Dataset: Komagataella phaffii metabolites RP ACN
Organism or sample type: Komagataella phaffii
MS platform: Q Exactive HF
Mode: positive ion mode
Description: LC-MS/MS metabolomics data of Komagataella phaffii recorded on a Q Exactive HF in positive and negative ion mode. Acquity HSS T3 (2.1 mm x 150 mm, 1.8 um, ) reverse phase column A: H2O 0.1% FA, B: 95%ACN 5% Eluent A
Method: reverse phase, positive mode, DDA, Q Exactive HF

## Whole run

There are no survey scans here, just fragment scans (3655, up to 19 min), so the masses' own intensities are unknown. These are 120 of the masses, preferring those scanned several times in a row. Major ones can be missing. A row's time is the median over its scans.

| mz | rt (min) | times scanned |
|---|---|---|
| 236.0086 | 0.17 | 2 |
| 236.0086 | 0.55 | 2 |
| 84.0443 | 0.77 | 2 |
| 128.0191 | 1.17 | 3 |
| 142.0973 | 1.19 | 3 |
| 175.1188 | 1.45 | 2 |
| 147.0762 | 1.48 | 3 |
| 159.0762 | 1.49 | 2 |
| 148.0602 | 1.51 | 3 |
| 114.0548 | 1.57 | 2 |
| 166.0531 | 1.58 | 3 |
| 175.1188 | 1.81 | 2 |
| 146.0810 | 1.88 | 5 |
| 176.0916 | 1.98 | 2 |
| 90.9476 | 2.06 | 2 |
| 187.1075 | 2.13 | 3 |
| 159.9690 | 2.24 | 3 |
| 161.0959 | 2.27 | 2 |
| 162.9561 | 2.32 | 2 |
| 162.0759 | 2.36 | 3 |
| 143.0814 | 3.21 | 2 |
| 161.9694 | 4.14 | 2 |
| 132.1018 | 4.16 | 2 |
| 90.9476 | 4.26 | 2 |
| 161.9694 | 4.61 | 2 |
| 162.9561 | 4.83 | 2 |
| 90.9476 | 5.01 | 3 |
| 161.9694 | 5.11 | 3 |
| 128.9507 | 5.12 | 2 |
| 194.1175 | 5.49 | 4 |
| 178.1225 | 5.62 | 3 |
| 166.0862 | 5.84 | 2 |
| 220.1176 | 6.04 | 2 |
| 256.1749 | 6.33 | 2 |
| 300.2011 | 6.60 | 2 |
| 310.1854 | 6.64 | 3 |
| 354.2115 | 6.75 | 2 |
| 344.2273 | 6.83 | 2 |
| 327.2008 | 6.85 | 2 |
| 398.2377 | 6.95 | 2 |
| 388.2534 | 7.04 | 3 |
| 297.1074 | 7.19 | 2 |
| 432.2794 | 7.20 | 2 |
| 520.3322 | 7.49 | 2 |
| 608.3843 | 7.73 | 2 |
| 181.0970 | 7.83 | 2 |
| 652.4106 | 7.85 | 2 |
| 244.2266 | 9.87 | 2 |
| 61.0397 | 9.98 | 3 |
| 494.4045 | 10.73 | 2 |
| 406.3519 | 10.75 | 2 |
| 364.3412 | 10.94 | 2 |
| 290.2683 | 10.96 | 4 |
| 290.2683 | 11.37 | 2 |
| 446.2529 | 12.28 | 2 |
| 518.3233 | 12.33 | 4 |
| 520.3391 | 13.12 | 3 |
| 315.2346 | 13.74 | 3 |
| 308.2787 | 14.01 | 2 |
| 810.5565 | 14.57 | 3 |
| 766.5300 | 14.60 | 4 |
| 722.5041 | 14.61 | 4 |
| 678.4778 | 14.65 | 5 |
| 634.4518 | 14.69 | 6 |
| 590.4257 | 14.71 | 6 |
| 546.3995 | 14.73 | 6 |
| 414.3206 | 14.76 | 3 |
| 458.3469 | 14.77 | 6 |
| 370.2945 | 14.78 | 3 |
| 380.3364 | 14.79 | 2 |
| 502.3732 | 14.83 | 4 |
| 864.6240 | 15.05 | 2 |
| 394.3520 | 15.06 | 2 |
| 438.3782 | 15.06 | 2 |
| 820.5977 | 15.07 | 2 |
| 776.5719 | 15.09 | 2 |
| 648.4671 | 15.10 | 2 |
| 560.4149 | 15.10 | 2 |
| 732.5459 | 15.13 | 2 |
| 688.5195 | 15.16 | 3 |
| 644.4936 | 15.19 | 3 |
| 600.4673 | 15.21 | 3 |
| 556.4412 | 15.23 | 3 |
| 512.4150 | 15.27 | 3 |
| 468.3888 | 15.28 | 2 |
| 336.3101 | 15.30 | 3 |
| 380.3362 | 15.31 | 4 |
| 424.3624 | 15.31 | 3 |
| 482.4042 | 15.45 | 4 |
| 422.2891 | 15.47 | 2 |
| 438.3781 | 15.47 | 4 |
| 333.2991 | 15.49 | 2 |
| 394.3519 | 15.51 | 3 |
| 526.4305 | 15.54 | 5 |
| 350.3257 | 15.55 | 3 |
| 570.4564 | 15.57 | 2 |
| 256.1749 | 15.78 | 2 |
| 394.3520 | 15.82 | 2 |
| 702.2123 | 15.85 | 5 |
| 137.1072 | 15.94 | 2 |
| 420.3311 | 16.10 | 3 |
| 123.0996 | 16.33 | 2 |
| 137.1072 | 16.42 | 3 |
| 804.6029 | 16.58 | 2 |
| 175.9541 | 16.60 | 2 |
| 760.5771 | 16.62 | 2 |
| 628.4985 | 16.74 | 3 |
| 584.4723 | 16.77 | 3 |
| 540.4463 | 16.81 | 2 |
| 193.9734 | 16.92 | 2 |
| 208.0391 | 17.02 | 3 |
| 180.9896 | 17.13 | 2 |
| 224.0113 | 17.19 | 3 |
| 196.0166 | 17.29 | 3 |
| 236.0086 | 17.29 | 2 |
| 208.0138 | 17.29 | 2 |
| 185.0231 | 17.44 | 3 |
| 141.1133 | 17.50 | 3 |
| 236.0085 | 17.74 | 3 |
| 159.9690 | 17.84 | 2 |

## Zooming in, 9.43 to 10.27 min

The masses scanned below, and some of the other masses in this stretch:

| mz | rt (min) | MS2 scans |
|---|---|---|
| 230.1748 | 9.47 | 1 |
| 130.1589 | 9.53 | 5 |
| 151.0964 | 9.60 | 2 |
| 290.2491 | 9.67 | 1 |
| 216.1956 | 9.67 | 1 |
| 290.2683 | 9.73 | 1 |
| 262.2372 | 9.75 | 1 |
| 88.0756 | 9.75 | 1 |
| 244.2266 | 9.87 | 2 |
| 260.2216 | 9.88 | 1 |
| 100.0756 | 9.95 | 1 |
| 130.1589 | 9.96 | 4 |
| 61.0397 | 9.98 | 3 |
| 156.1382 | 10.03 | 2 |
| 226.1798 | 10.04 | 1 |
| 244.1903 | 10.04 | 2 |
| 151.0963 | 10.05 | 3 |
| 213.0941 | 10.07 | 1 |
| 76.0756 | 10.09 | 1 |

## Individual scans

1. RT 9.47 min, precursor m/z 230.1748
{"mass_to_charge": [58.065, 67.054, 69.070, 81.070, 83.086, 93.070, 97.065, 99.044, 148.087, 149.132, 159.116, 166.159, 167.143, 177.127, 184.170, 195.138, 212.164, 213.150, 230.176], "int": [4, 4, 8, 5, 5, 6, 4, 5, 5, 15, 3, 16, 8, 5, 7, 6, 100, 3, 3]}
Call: Likely formula C12H23NO3 ([M+H]+, ion C12H24NO3+). Likely class: Fatty Acyls.
Ranked candidates for C12H23NO3 [M+H]+: 12-amino-12-oxododecanoic acid, NC(=O)CCCCCCCCCCC(=O)O (in silico): 21%; none of these: 79%
Peak assignments: m/z 230.176 C12H24NO3+ precursor; m/z 212.164 C12H22NO2+ (loss of H2O); m/z 195.138 C12H19O2+ (loss of H2O + NH3); m/z 184.170 C11H22NO+ (loss of CH2O2); m/z 177.127 C12H17O+ (loss of 2 H2O + NH3); m/z 167.143 C11H19O+ (loss of CH5NO2); m/z 166.159 C11H20N+ (loss of CH2O2 + H2O); m/z 149.132 C11H17+; m/z 99.044 C5H7O2+; m/z 97.065 C6H9O+; m/z 93.070 C7H9+; m/z 83.086 C6H11+; m/z 81.070 C6H9+; m/z 69.070 C5H9+; m/z 58.065 C3H8N+

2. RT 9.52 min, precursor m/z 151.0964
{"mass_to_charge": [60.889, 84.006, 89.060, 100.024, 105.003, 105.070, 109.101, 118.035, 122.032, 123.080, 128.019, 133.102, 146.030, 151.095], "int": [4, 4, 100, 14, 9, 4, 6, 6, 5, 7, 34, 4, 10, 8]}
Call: Likely formula C6H14O4 ([M+H]+, ion C6H15O4+). Likely class: Organooxygen compounds.
Ranked candidates for C6H14O4 [M+H]+: Triethylene glycol, OCCOCCOCCO: 57%; none of these: 43%
Peak assignments: m/z 151.095 C6H15O4+ precursor; m/z 89.060 C4H9O2+ (loss of C2H6O2)

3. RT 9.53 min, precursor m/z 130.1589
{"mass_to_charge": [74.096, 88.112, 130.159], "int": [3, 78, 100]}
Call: The ion is C8H20N+. Likely class: Organonitrogen compounds.
Peak assignments: m/z 130.159 C8H20N+ precursor; m/z 88.112 C5H14N+ (loss of C3H6)

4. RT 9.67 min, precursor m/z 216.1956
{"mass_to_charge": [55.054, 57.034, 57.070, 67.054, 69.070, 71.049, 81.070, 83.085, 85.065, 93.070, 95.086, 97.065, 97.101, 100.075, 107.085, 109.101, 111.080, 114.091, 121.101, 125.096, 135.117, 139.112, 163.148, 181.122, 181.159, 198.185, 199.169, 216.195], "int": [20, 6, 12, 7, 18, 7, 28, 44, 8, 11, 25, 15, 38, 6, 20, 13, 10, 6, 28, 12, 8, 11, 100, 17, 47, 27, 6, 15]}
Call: The ion is C12H26NO2+.
Peak assignments: m/z 216.195 C12H26NO2+ precursor; m/z 199.169 C12H23O2+ (loss of NH3); m/z 198.185 C12H24NO+ (loss of H2O); m/z 181.159 C12H21O+ (loss of H2O + NH3); m/z 163.148 C12H19+ (loss of 2 H2O + NH3); m/z 139.112 C9H15O+; m/z 135.117 C10H15+; m/z 121.101 C9H13+; m/z 114.091 C6H12NO+; m/z 111.080 C7H11O+; m/z 109.101 C8H13+; m/z 107.085 C8H11+; m/z 100.075 C5H10NO+; m/z 97.101 C7H13+; m/z 97.065 C6H9O+; m/z 95.086 C7H11+; m/z 93.070 C7H9+; m/z 85.065 C5H9O+; m/z 83.085 C6H11+; m/z 81.070 C6H9+; m/z 71.049 C4H7O+; m/z 69.070 C5H9+; m/z 67.054 C5H7+; m/z 57.070 C4H9+; m/z 57.034 C3H5O+; m/z 55.054 C4H7+

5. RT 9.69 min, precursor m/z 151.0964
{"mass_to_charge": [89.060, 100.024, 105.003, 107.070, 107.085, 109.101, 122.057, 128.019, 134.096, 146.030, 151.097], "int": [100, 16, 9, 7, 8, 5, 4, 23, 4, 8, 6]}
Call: Likely formula C6H14O4 ([M+H]+, ion C6H15O4+). Likely class: Organooxygen compounds.
Ranked candidates for C6H14O4 [M+H]+: Triethylene glycol, OCCOCCOCCO: 58%; none of these: 42%
Peak assignments: m/z 151.097 C6H15O4+ precursor; m/z 107.070 C4H11O3+ (loss of C2H4O); m/z 89.060 C4H9O2+ (loss of C2H6O2)

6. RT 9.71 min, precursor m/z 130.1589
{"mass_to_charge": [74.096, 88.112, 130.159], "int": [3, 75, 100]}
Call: The ion is C8H20N+. Likely class: Organonitrogen compounds.
Peak assignments: m/z 130.159 C8H20N+ precursor; m/z 88.112 C5H14N+ (loss of C3H6); m/z 74.096 C4H12N+ (loss of C4H8)

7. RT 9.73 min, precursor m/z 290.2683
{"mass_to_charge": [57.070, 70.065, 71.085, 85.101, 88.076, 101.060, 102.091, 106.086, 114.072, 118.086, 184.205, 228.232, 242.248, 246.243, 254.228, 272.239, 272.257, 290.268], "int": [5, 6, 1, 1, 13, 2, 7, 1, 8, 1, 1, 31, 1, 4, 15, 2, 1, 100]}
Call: The ion is C16H36NO3+.
Ranked candidates for C16H35NO3 [M+H]+: 2-[decyl-[2-(2-hydroxyethoxy)ethyl]amino]ethanol, CCCCCCCCCCN(CCO)CCOCCO: 17%; none of these: 83%
Peak assignments: m/z 290.268 C16H36NO3+ precursor; m/z 246.243 C14H32NO2+ (loss of C2H4O); m/z 242.248 C15H32NO+ (loss of CH4O2); m/z 228.232 C14H30NO+ (loss of C2H6O2); m/z 118.086 C5H12NO2+; m/z 102.091 C5H12NO+; m/z 101.060 C5H9O2+; m/z 88.076 C4H10NO+; m/z 71.085 C5H11+; m/z 70.065 C4H8N+; m/z 57.070 C4H9+

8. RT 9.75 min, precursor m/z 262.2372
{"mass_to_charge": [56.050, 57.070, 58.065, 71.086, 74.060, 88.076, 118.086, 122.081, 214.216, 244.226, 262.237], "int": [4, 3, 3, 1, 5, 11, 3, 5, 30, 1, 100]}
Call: The ion is C14H32NO3+.
Peak assignments: m/z 262.237 C14H32NO3+ precursor; m/z 244.226 C14H30NO2+ (loss of H2O); m/z 214.216 C13H28NO+ (loss of CH4O2); m/z 122.081 C4H12NO3+; m/z 118.086 C5H12NO2+; m/z 88.076 C4H10NO+; m/z 74.060 C3H8NO+; m/z 58.065 C3H8N+; m/z 57.070 C4H9+; m/z 56.050 C3H6N+

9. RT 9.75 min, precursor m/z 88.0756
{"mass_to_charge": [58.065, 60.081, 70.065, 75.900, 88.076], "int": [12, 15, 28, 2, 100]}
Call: Likely formula C4H9NO ([M+H]+, ion C4H10NO+).
Ranked candidates for C4H9NO [M+H]+: Morpholine, C1COCCN1: 34%; (1-methylaziridin-2-yl)methanol, CN1CC1CO: 10%; 3,3-dimethylaziridin-2-ol, CC1(C)NC1O: 9%; (cyclopropylamino)methanol, OCNC1CC1: 4%; none of these: 43%
Peak assignments: m/z 88.076 C4H10NO+ precursor; m/z 70.065 C4H8N+ (loss of H2O); m/z 60.081 C3H10N+ (loss of CO); m/z 58.065 C3H8N+ (loss of CH2O)

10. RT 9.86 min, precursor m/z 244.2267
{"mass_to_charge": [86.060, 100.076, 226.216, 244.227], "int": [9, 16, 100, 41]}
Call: Likely formula C14H29NO2 ([M+H]+, ion C14H30NO2+).
Peak assignments: m/z 244.227 C14H30NO2+ precursor; m/z 226.216 C14H28NO+ (loss of H2O); m/z 100.076 C5H10NO+; m/z 86.060 C4H8NO+

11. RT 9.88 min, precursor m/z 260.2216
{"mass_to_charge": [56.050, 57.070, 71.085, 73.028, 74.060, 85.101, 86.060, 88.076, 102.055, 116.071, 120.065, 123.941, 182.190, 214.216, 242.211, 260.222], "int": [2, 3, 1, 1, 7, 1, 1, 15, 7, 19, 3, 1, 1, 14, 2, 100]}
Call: Likely formula C14H29NO3 ([M+H]+, ion C14H30NO3+). Likely class: Carboxylic acids and derivatives.
Peak assignments: m/z 260.222 C14H30NO3+ precursor; m/z 242.211 C14H28NO2+ (loss of H2O); m/z 214.216 C13H28NO+ (loss of CH2O2); m/z 182.190 C12H24N+ (loss of C2H6O3); m/z 120.065 C4H10NO3+; m/z 116.071 C5H10NO2+; m/z 102.055 C4H8NO2+; m/z 88.076 C4H10NO+; m/z 85.101 C6H13+; m/z 74.060 C3H8NO+; m/z 73.028 C3H5O2+; m/z 71.085 C5H11+; m/z 57.070 C4H9+; m/z 56.050 C3H6N+

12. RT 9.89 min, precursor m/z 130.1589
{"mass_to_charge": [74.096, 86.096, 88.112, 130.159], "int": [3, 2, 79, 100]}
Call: The ion is C8H20N+. Likely class: Organonitrogen compounds.
Peak assignments: m/z 130.159 C8H20N+ precursor; m/z 88.112 C5H14N+ (loss of C3H6); m/z 74.096 C4H12N+ (loss of C4H8)

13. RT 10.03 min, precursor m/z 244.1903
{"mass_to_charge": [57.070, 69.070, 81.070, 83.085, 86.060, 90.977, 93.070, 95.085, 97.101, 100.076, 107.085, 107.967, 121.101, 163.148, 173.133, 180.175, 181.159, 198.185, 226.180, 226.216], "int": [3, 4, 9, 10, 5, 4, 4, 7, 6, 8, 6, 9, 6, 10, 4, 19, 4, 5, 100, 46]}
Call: Likely formula C13H25NO3 ([M+H]+, ion C13H26NO3+).
Ranked candidates for C13H25NO3 [M+H]+: 13-amino-13-oxotridecanoic acid, NC(=O)CCCCCCCCCCCC(=O)O (in silico): 9%; N-Undecanoylglycine, CCCCCCCCCCC(=O)NCC(=O)O: 5%; none of these: 86%
Peak assignments: m/z 226.180 C13H24NO2+ (loss of H2O); m/z 198.185 C12H24NO+ (loss of CH2O2); m/z 180.175 C12H22N+ (loss of CH2O2 + H2O); m/z 163.148 C12H19+; m/z 121.101 C9H13+; m/z 107.085 C8H11+; m/z 100.076 C5H10NO+; m/z 97.101 C7H13+; m/z 95.085 C7H11+; m/z 93.070 C7H9+; m/z 86.060 C4H8NO+; m/z 83.085 C6H11+; m/z 81.070 C6H9+

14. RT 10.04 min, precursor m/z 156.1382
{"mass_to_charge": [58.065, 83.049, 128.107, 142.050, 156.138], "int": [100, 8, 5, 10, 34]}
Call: Likely Triacetonamine, CC1(C)CC(=O)CC(C)(C)N1 (C9H17NO, [M+H]+).
Ranked candidates for C9H17NO [M+H]+: Triacetonamine, CC1(C)CC(=O)CC(C)(C)N1: 80%; none of these: 20%
Peak assignments: m/z 156.138 C9H18NO+ precursor; m/z 128.107 C7H14NO+ (loss of C2H4); m/z 83.049 C5H7O+ (loss of C4H11N); m/z 58.065 C3H8N+ (loss of C6H10O)

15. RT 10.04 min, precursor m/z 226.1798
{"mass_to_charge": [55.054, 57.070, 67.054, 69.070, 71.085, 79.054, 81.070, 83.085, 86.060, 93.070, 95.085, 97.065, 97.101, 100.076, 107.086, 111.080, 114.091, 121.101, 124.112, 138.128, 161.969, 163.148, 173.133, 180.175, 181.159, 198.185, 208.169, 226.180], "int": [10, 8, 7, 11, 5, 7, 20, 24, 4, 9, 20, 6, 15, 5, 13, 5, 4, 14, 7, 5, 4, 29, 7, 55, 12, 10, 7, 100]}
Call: Appears at about the same time as scan 13, and together they fit one molecule, C13H25NO3, as [M+H]+ there and [M+H-H2O]+ here. The ion is then C13H24NO2+.
Peak assignments: m/z 226.180 C13H24NO2+ precursor; m/z 181.159 C12H21O+ (loss of CH3NO); m/z 180.175 C12H22N+ (loss of CH2O2); m/z 163.148 C12H19+ (loss of CH5NO2); m/z 138.128 C9H16N+ (loss of C4H8O2); m/z 124.112 C8H14N+; m/z 121.101 C9H13+; m/z 114.091 C6H12NO+; m/z 111.080 C7H11O+; m/z 107.086 C8H11+; m/z 100.076 C5H10NO+; m/z 97.101 C7H13+; m/z 97.065 C6H9O+; m/z 95.085 C7H11+; m/z 93.070 C7H9+; m/z 83.085 C6H11+; m/z 81.070 C6H9+; m/z 79.054 C6H7+; m/z 71.085 C5H11+; m/z 69.070 C5H9+; m/z 67.054 C5H7+; m/z 57.070 C4H9+; m/z 55.054 C4H7+

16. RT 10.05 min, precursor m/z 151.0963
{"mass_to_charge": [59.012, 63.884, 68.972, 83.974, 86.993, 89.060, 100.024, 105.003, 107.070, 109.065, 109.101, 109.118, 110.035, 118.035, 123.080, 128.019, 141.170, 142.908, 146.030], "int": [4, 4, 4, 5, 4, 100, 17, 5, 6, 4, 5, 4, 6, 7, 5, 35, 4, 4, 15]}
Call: Likely formula C6H14O4 ([M+H]+, ion C6H15O4+). Likely class: Organooxygen compounds.
Ranked candidates for C6H14O4 [M+H]+: Triethylene glycol, OCCOCCOCCO: 57%; none of these: 43%
Peak assignments: m/z 107.070 C4H11O3+ (loss of C2H4O); m/z 89.060 C4H9O2+ (loss of C2H6O2); m/z 59.012 C2H3O2+

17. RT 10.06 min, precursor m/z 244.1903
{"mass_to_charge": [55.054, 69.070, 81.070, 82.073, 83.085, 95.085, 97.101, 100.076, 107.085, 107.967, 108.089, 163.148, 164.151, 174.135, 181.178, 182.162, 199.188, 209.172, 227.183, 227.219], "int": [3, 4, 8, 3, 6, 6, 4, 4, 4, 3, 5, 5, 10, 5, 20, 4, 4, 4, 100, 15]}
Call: The ion is C13H26NO3+. A better scan would help confirm this. Some main peaks are unassigned, so the spectrum may be mixed.

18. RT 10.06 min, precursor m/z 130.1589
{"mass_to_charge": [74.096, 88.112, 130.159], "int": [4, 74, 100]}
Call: The ion is C8H20N+. Likely class: Organonitrogen compounds.
Peak assignments: m/z 130.159 C8H20N+ precursor; m/z 88.112 C5H14N+ (loss of C3H6); m/z 74.096 C4H12N+ (loss of C4H8)

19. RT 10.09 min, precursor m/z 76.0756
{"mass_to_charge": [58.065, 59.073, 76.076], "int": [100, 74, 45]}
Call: [M+H]+ of C3H9NO; probably Trimethylamine N-oxide, C[N+](C)(C)[O-] or a near isomer. Likely class: Organonitrogen compounds.
Ranked candidates for C3H9NO [M+H]+: Trimethylamine N-oxide, C[N+](C)(C)[O-]: 45%; none of these: 55%
Peak assignments: m/z 76.076 C3H10NO+ precursor; m/z 58.065 C3H8N+ (loss of H2O)

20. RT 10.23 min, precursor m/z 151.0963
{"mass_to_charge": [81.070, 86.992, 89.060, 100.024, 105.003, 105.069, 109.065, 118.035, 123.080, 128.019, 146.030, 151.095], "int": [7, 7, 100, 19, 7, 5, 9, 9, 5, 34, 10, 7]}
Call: Likely formula C6H14O4 ([M+H]+, ion C6H15O4+). Likely class: Organooxygen compounds.
Ranked candidates for C6H14O4 [M+H]+: Triethylene glycol, OCCOCCOCCO: 58%; none of these: 42%
Peak assignments: m/z 151.095 C6H15O4+ precursor; m/z 89.060 C4H9O2+ (loss of C2H6O2)

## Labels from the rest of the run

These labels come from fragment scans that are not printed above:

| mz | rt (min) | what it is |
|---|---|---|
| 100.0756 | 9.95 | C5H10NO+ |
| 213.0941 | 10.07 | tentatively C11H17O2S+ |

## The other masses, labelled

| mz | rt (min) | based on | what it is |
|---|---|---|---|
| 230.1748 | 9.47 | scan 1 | probably C12H23NO3 [M+H]+ |
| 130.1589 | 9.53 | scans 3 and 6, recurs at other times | C8H20N+ (perhaps background, or a peak's tail) |
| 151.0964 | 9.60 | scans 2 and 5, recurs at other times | probably C6H14O4 [M+H]+ (perhaps background, or a peak's tail) |
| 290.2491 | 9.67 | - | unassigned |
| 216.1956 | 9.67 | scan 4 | C12H26NO2+ |
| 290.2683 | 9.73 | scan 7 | C16H36NO3+ |
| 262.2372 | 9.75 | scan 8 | C14H32NO3+ |
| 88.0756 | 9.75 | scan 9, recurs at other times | probably C4H9NO [M+H]+ (perhaps background, or a peak's tail) |
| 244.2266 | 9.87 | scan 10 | probably C14H29NO2 [M+H]+ |
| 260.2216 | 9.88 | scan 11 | probably C14H29NO3 [M+H]+ |
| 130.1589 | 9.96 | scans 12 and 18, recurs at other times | C8H20N+ (perhaps background, or a peak's tail) |
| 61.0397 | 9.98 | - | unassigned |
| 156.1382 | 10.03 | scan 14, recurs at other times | likely Triacetonamine, C9H17NO [M+H]+, usually a lab contaminant (perhaps background, or a peak's tail) |
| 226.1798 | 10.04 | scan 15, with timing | probably [M+H-H2O]+ of the molecule that gives 244.1903 (C13H25NO3) |
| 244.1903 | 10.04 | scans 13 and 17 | probably C13H25NO3 [M+H]+ |
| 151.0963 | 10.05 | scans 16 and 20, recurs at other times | probably C6H14O4 [M+H]+ (perhaps background, or a peak's tail) |
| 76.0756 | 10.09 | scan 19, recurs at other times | likely Trimethylamine N-oxide or an isomer, C3H9NO [M+H]+ (perhaps background, or a peak's tail) |

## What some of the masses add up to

- At 10.04 min, 2 masses probably come from one molecule, C13H25NO3: 244.1903 [M+H]+ and 226.1798 [M+H-H2O]+.